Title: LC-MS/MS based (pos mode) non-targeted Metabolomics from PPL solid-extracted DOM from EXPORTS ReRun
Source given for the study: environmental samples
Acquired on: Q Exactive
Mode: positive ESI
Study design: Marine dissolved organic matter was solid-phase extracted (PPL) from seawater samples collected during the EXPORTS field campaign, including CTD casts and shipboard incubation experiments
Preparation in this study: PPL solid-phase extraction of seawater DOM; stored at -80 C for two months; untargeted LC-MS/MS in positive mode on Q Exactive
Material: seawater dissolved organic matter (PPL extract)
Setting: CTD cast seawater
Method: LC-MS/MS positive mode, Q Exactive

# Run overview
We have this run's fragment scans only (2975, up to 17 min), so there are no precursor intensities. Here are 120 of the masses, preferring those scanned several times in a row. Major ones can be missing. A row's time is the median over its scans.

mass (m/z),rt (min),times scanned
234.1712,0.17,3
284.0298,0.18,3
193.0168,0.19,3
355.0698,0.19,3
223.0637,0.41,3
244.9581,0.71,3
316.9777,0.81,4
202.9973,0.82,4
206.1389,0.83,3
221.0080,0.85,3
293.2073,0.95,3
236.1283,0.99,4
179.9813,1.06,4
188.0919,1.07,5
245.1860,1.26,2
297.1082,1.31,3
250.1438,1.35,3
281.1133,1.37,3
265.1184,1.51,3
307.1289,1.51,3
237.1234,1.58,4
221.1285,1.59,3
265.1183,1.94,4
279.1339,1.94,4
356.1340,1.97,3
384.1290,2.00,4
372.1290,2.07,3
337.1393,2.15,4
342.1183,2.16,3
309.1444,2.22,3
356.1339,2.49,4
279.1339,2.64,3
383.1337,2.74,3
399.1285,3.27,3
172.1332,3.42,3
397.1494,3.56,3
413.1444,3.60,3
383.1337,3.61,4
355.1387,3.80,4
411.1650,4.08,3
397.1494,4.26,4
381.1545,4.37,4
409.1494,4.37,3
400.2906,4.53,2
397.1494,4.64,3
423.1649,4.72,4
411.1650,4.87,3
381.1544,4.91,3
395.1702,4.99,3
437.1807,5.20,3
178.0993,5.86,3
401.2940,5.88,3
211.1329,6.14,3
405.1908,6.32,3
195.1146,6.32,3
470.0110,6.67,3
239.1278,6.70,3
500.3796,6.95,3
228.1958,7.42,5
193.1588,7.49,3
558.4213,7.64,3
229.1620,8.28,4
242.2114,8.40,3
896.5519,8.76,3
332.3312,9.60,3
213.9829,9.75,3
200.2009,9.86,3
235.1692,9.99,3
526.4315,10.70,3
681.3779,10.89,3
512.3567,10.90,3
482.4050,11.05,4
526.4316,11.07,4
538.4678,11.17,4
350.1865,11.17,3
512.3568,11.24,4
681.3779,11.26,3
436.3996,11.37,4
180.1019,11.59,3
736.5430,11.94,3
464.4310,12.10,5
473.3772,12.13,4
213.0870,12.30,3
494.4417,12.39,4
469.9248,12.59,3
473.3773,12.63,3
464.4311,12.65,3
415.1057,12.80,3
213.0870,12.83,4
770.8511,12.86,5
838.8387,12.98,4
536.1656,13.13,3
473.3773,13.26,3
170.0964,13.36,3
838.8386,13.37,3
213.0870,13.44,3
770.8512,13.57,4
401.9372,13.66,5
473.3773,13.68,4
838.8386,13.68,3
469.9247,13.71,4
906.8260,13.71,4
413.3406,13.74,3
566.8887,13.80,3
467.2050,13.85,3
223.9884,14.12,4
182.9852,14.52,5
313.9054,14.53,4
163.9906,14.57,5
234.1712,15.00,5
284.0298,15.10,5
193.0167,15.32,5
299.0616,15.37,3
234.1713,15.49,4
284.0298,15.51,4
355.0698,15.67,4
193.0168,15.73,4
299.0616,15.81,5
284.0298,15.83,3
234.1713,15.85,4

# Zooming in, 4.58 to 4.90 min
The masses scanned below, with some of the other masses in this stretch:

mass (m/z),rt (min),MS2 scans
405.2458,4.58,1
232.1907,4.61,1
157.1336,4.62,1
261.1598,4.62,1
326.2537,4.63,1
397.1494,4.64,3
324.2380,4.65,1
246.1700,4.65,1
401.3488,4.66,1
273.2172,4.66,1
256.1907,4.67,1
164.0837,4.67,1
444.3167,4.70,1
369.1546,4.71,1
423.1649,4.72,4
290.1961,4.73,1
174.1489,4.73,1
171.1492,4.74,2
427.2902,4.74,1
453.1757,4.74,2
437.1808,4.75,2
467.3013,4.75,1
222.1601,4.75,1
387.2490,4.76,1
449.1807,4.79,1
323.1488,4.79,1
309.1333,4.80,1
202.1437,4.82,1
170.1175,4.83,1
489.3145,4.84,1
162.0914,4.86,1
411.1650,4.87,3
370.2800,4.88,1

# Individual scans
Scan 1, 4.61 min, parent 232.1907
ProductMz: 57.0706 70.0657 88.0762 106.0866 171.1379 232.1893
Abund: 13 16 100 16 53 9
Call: Likely formula C12H25NO3 ([M+H]+, ion C12H26NO3+).
Annotated peaks:
57.0706: C4H9+ (C8H17NO3 lost)
70.0657: C4H8N+ (C8H18O3 lost)
88.0762: C4H10NO+ (C8H16O2 lost)
106.0866: C4H12NO2+ (C8H14O lost)
171.1379: C10H19O2+ (C2H7NO lost)
232.1893: precursor
Possible structures for C12H25NO3 [M+H]+ (probability):
N,N-bis(2-hydroxyethyl)octanamide, CCCCCCCC(=O)N(CCO)CCO: 0.24
2-(2-hydroxyethylamino)ethyl octanoate, CCCCCCCC(=O)OCCNCCO: 0.20
none of these: 0.56

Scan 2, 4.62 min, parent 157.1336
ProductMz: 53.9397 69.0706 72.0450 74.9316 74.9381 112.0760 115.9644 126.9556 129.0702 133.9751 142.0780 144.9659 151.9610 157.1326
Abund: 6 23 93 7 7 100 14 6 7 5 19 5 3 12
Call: Tentative composition C8H17N2O+. The call may need more than this one scan.
Annotated peaks:
69.0706: C5H9+ (C3H8N2O lost)
72.0450: C3H6NO+ (C5H11N lost)
112.0760: C6H10NO+ (C2H7N lost)
157.1326: precursor
Possible structures for C8H16N2O [M+H]+ (probability):
N,N-dimethylpiperidine-1-carboxamide, CN(C)C(=O)N1CCCCC1: 0.31
none of these: 0.69

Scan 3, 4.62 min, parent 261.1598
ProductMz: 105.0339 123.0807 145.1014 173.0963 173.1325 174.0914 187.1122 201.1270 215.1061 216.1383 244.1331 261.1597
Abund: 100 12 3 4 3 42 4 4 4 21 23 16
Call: Likely formula C15H20N2O2 ([M+H]+, ion C15H21N2O2+).
Annotated peaks:
105.0339: C7H5O+ (C8H16N2O lost)
123.0807: C8H11O+ (C7H10N2O lost)
173.0963: C12H13O+ (C3H8N2O lost)
174.0914: C11H12NO+ (C4H9NO lost)
216.1383: C14H18NO+ (CH3NO lost)
244.1331: C15H18NO2+ (NH3 lost)
261.1597: precursor

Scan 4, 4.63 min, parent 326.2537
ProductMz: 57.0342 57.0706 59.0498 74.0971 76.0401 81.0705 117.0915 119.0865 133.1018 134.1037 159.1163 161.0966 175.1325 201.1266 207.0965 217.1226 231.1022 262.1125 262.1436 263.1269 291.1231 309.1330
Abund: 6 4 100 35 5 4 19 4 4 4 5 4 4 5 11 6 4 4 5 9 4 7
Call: The ion is C15H36NO6+. Likely class: Organooxygen compounds.
Annotated peaks:
57.0342: C3H5O+
59.0498: C3H7O+
81.0705: C6H9+
117.0915: C6H13O2+
133.1018: C10H13+
159.1163: C12H15+
161.0966: C11H13O+
175.1325: C9H19O3+

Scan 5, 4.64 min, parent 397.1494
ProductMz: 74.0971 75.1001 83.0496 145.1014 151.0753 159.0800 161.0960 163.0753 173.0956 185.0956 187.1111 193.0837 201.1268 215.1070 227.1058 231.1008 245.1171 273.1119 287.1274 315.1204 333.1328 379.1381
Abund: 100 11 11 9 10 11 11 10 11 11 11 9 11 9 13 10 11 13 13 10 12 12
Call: The ion is C19H25O9+. A better scan would help confirm this.

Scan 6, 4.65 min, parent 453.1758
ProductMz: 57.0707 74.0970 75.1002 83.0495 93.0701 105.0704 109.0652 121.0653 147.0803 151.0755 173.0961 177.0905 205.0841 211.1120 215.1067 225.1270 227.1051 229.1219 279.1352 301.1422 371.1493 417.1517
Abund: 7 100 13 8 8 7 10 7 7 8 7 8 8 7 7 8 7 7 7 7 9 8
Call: Tentative composition C22H29O10+. This ion alone may not settle the call. Much of the strong signal is not assigned to this ion.

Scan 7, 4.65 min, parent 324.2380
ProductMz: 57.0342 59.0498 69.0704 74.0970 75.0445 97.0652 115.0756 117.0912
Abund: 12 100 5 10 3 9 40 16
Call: Likely formula C15H30O6 ([M+NH4]+, ion C15H34NO6+).
Annotated peaks:
57.0342: C3H5O+
59.0498: C3H7O+
69.0704: C5H9+
97.0652: C6H9O+
115.0756: C6H11O2+
117.0912: C6H13O2+

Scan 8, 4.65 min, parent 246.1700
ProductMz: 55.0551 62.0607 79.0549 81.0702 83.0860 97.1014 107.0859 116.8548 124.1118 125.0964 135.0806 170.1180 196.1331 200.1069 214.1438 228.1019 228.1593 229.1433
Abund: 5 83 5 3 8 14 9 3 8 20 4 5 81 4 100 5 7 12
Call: The ion is C12H24NO4+.
Annotated peaks:
55.0551: C4H7+ (C8H17NO4 lost)
62.0607: C2H8NO+ (C10H16O3 lost)
79.0549: C6H7+
83.0860: C6H11+ (C6H13NO4 lost)
97.1014: C7H13+ (C5H11NO4 lost)
107.0859: C8H11+
124.1118: C8H14N+ (C4H10O4 lost)
125.0964: C8H13O+ (C4H11NO3 lost)
170.1180: C9H16NO2+ (C3H8O2 lost)
196.1331: C11H18NO2+
214.1438: C11H20NO3+ (CH4O lost)
228.1593: C12H22NO3+ (H2O lost)
229.1433: C12H21O4+ (NH3 lost)

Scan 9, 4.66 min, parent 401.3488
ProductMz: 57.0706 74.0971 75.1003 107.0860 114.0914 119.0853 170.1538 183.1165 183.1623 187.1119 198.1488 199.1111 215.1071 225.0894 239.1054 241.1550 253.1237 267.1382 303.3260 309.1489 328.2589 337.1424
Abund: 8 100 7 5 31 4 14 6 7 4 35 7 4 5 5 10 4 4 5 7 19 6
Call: Low-mass fragments fit 114.0914 C6H12NO+, 74.0971 C4H12N+.

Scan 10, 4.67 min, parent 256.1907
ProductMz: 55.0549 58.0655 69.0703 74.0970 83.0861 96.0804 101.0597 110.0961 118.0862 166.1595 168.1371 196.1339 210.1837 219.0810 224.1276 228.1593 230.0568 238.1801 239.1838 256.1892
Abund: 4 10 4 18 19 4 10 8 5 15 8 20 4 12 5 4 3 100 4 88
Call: Ranked ion formulas (unconfirmed): C14H26NO3+, score 0.90. Top candidate: [M+H]+ of C14H25NO3. Assuming C14H26NO3+: fragment formulas: 238.1801 C14H24NO2+, 196.1339 C11H18NO2+, 166.1595 C11H20N+, 118.0862 C5H12NO2+, 110.0961 C7H12N+, 101.0597 C5H9O2+, 83.0861 C6H11+, 74.0970 C4H12N+, 58.0655 C3H8N+. Neutral losses: H2O to 238.1801.

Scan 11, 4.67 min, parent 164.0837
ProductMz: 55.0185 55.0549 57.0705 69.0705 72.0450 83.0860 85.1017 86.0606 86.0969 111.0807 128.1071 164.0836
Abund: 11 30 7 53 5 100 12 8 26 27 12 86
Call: Neutral losses: HCl to 128.1071. Low-mass fragments fit 128.1071 C7H14NO+, 111.0807 C7H11O+, 86.0969 C5H12N+, 86.0606 C4H8NO+, 85.1017 C6H13+, 83.0860 C6H11+, 69.0705 C5H9+. Possible markers: 86.0969 (leucine or isoleucine immonium).

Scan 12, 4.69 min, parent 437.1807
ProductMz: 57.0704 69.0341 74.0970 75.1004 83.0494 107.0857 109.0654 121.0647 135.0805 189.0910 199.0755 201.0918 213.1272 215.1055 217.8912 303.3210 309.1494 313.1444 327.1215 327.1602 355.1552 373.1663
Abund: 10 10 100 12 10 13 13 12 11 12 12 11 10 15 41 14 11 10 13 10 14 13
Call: Tentative composition C22H29O9+.

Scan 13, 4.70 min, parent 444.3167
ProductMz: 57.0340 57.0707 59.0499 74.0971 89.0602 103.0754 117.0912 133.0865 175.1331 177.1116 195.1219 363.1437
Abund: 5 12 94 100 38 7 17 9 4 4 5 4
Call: Tentative composition C20H46NO9+.
Annotated peaks:
57.0340: C3H5O+
57.0707: C4H9+
59.0499: C3H7O+
89.0602: C4H9O2+
103.0754: C5H11O2+
117.0912: C6H13O2+
133.0865: C6H13O3+
175.1331: C9H19O3+

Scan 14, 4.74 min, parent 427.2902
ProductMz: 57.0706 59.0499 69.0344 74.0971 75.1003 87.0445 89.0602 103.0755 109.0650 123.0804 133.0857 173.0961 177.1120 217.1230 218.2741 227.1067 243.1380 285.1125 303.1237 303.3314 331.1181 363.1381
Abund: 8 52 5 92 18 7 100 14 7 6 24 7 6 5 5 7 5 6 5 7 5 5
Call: Low-mass fragments fit 123.0804 C8H11O+, 109.0650 C7H9O+, 103.0755 C5H11O2+, 89.0602 C4H9O2+, 87.0445 C4H7O2+, 74.0971 C4H12N+. Possible markers: 89.0602 (polyethylene glycol unit).

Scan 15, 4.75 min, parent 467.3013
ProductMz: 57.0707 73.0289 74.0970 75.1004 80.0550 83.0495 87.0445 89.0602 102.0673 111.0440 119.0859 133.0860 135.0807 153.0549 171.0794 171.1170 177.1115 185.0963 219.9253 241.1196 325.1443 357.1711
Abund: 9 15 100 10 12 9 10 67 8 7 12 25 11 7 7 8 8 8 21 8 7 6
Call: Low-mass fragments fit 171.1170 C13H15+, 153.0549 C8H9O3+, 135.0807 C9H11O+, 133.0860 C6H13O3+, 119.0859 C9H11+, 111.0440 C6H7O2+, 89.0602 C4H9O2+, 87.0445 C4H7O2+, 83.0495 C5H7O+, 74.0970 C4H12N+, 73.0289 C3H5O2+. Possible markers: 133.0860 (polyethylene glycol unit), 89.0602 (polyethylene glycol unit).

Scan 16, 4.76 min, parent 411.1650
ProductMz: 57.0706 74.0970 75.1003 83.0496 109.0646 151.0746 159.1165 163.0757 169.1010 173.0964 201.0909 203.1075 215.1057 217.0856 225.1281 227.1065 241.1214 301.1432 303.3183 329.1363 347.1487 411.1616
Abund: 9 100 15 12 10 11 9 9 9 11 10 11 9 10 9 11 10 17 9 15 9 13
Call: Likely formula C20H26O9 ([M+H]+, ion C20H27O9+). Much of the strong signal is not assigned to this ion.

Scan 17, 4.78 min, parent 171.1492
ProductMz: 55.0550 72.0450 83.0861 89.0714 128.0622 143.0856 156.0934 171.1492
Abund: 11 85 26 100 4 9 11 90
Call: Likely formula C9H18N2O ([M+H]+, ion C9H19N2O+).
Annotated peaks:
55.0550: C4H7+ (C5H12N2O lost)
72.0450: C3H6NO+ (C6H13N lost)
83.0861: C6H11+ (C3H8N2O lost)
89.0714: C3H9N2O+ (C6H10 lost)
171.1492: precursor
Possible structures for C9H18N2O [M+H]+ (probability):
3-Cyclohexyl-1,1-dimethylurea, CN(C)C(=O)NC1CCCCC1: 0.14
none of these: 0.86

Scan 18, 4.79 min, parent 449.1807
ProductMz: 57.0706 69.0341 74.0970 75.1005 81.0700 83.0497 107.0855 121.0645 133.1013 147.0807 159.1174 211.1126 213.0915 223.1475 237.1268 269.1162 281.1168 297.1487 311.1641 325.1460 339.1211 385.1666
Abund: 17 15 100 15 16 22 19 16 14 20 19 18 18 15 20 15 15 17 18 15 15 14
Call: Tentative composition C23H29O9+.
Annotated peaks:
57.0706: C4H9+
69.0341: C4H5O+
81.0700: C6H9+
83.0497: C5H7O+
107.0855: C8H11+
121.0645: C8H9O+
133.1013: C10H13+
147.0807: C10H11O+
159.1174: C12H15+
211.1126: C15H15O+
213.0915: C14H13O2+
297.1487: C19H21O3+ (C4H8O6 lost)
311.1641: C20H23O3+ (C3H6O6 lost)
385.1666: C22H25O6+ (CH2O2 + H2O lost)

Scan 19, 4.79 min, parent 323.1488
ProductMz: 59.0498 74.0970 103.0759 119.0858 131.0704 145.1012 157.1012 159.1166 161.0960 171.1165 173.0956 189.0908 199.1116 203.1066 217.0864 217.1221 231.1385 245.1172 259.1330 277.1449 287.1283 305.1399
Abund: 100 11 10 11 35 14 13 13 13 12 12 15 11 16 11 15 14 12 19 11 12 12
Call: Likely formula C17H22O6 ([M+H]+, ion C17H23O6+).
Annotated peaks:
59.0498: C3H7O+
103.0759: C5H11O2+
119.0858: C9H11+
131.0704: C6H11O3+ (C11H12O3 lost)
145.1012: C11H13+ (C6H10O6 lost)
157.1012: C12H13+ (C5H10O6 lost)
159.1166: C12H15+ (C5H8O6 lost)
161.0960: C11H13O+ (C6H10O5 lost)
171.1165: C13H15+ (C4H8O6 lost)
189.0908: C12H13O2+ (C5H10O4 lost)
199.1116: C14H15O+ (C3H8O5 lost)
203.1066: C13H15O2+ (C4H8O4 lost)
217.0864: C13H13O3+ (C4H10O3 lost)
217.1221: C14H17O2+ (C3H6O4 lost)
231.1385: C15H19O2+ (C2H4O4 lost)
245.1172: C15H17O3+ (C2H6O3 lost)
259.1330: C16H19O3+ (CH2O2 + H2O lost)
277.1449: C16H21O4+ (CH2O2 lost)
287.1283: C17H19O4+ (2 H2O lost)
305.1399: C17H21O5+ (H2O lost)

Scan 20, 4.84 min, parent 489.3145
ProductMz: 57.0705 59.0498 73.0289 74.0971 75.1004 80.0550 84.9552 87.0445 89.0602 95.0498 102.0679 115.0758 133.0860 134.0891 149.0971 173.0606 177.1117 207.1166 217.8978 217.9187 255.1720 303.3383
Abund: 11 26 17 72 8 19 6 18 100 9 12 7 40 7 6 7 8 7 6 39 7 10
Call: Likely formula C11H23NO4 ([2M+Na]+, ion C22H46N2NaO8+). This ion alone may not settle the call.
Annotated peaks:
57.0705: C4H9+
59.0498: C3H7O+
73.0289: C3H5O2+
74.0971: C4H12N+
87.0445: C4H7O2+
89.0602: C4H9O2+
95.0498: C6H7O+
115.0758: C6H11O2+
133.0860: C6H13O3+
149.0971: C10H13O+
173.0606: C11H9O2+
177.1117: C8H17O4+
207.1166: C16H15+

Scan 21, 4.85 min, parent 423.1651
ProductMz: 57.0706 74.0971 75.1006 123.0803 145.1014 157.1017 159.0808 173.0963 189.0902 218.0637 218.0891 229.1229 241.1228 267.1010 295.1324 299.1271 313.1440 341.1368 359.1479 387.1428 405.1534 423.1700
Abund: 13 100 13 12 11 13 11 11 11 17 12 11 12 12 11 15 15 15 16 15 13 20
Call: The ion is C21H27O9+. A better scan would help confirm this.

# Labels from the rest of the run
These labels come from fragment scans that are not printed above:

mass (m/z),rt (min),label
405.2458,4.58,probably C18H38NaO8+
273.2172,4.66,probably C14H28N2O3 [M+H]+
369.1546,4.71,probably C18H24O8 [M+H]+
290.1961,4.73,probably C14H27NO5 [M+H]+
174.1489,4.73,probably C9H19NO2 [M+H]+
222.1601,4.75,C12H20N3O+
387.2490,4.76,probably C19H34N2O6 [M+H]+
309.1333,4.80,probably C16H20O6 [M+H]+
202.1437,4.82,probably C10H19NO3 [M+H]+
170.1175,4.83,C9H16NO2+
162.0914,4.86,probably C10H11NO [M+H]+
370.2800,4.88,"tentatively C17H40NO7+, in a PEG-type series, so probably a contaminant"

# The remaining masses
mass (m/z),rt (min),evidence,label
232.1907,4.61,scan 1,probably C12H25NO3 [M+H]+
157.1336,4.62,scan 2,tentatively C8H17N2O+
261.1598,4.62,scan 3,probably C15H20N2O2 [M+H]+
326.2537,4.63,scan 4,"C15H36NO6+, in a PEG-type series, so probably a contaminant"
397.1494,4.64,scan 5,probably C19H25O9+
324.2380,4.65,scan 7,probably C15H30O6 [M+NH4]+
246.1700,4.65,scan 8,C12H24NO4+
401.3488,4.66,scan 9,unknown
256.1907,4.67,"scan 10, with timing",probably [M+H-NH3]+ of the molecule that gives 273.2172 (C14H28N2O3)
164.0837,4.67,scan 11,unknown
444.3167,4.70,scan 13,tentatively C20H46NO9+
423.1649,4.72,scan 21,probably C21H27O9+
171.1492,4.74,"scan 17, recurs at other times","probably C9H18N2O [M+H]+ (perhaps background, or a peak's tail)"
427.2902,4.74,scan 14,unknown
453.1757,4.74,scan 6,tentatively C22H29O10+ (the spectrum may be mixed)
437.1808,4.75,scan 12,tentatively C22H29O9+
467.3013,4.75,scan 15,unknown
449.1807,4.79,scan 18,tentatively C23H29O9+
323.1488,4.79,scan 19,probably C17H22O6 [M+H]+
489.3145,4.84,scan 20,probably C11H23NO4 [2M+Na]+
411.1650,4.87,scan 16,probably C20H26O9 [M+H]+ (the spectrum may be mixed)

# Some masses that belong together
- At 4.66 min, 2 masses probably come from one molecule, C14H28N2O3: 273.2172 [M+H]+ and 256.1907 [M+H-NH3]+.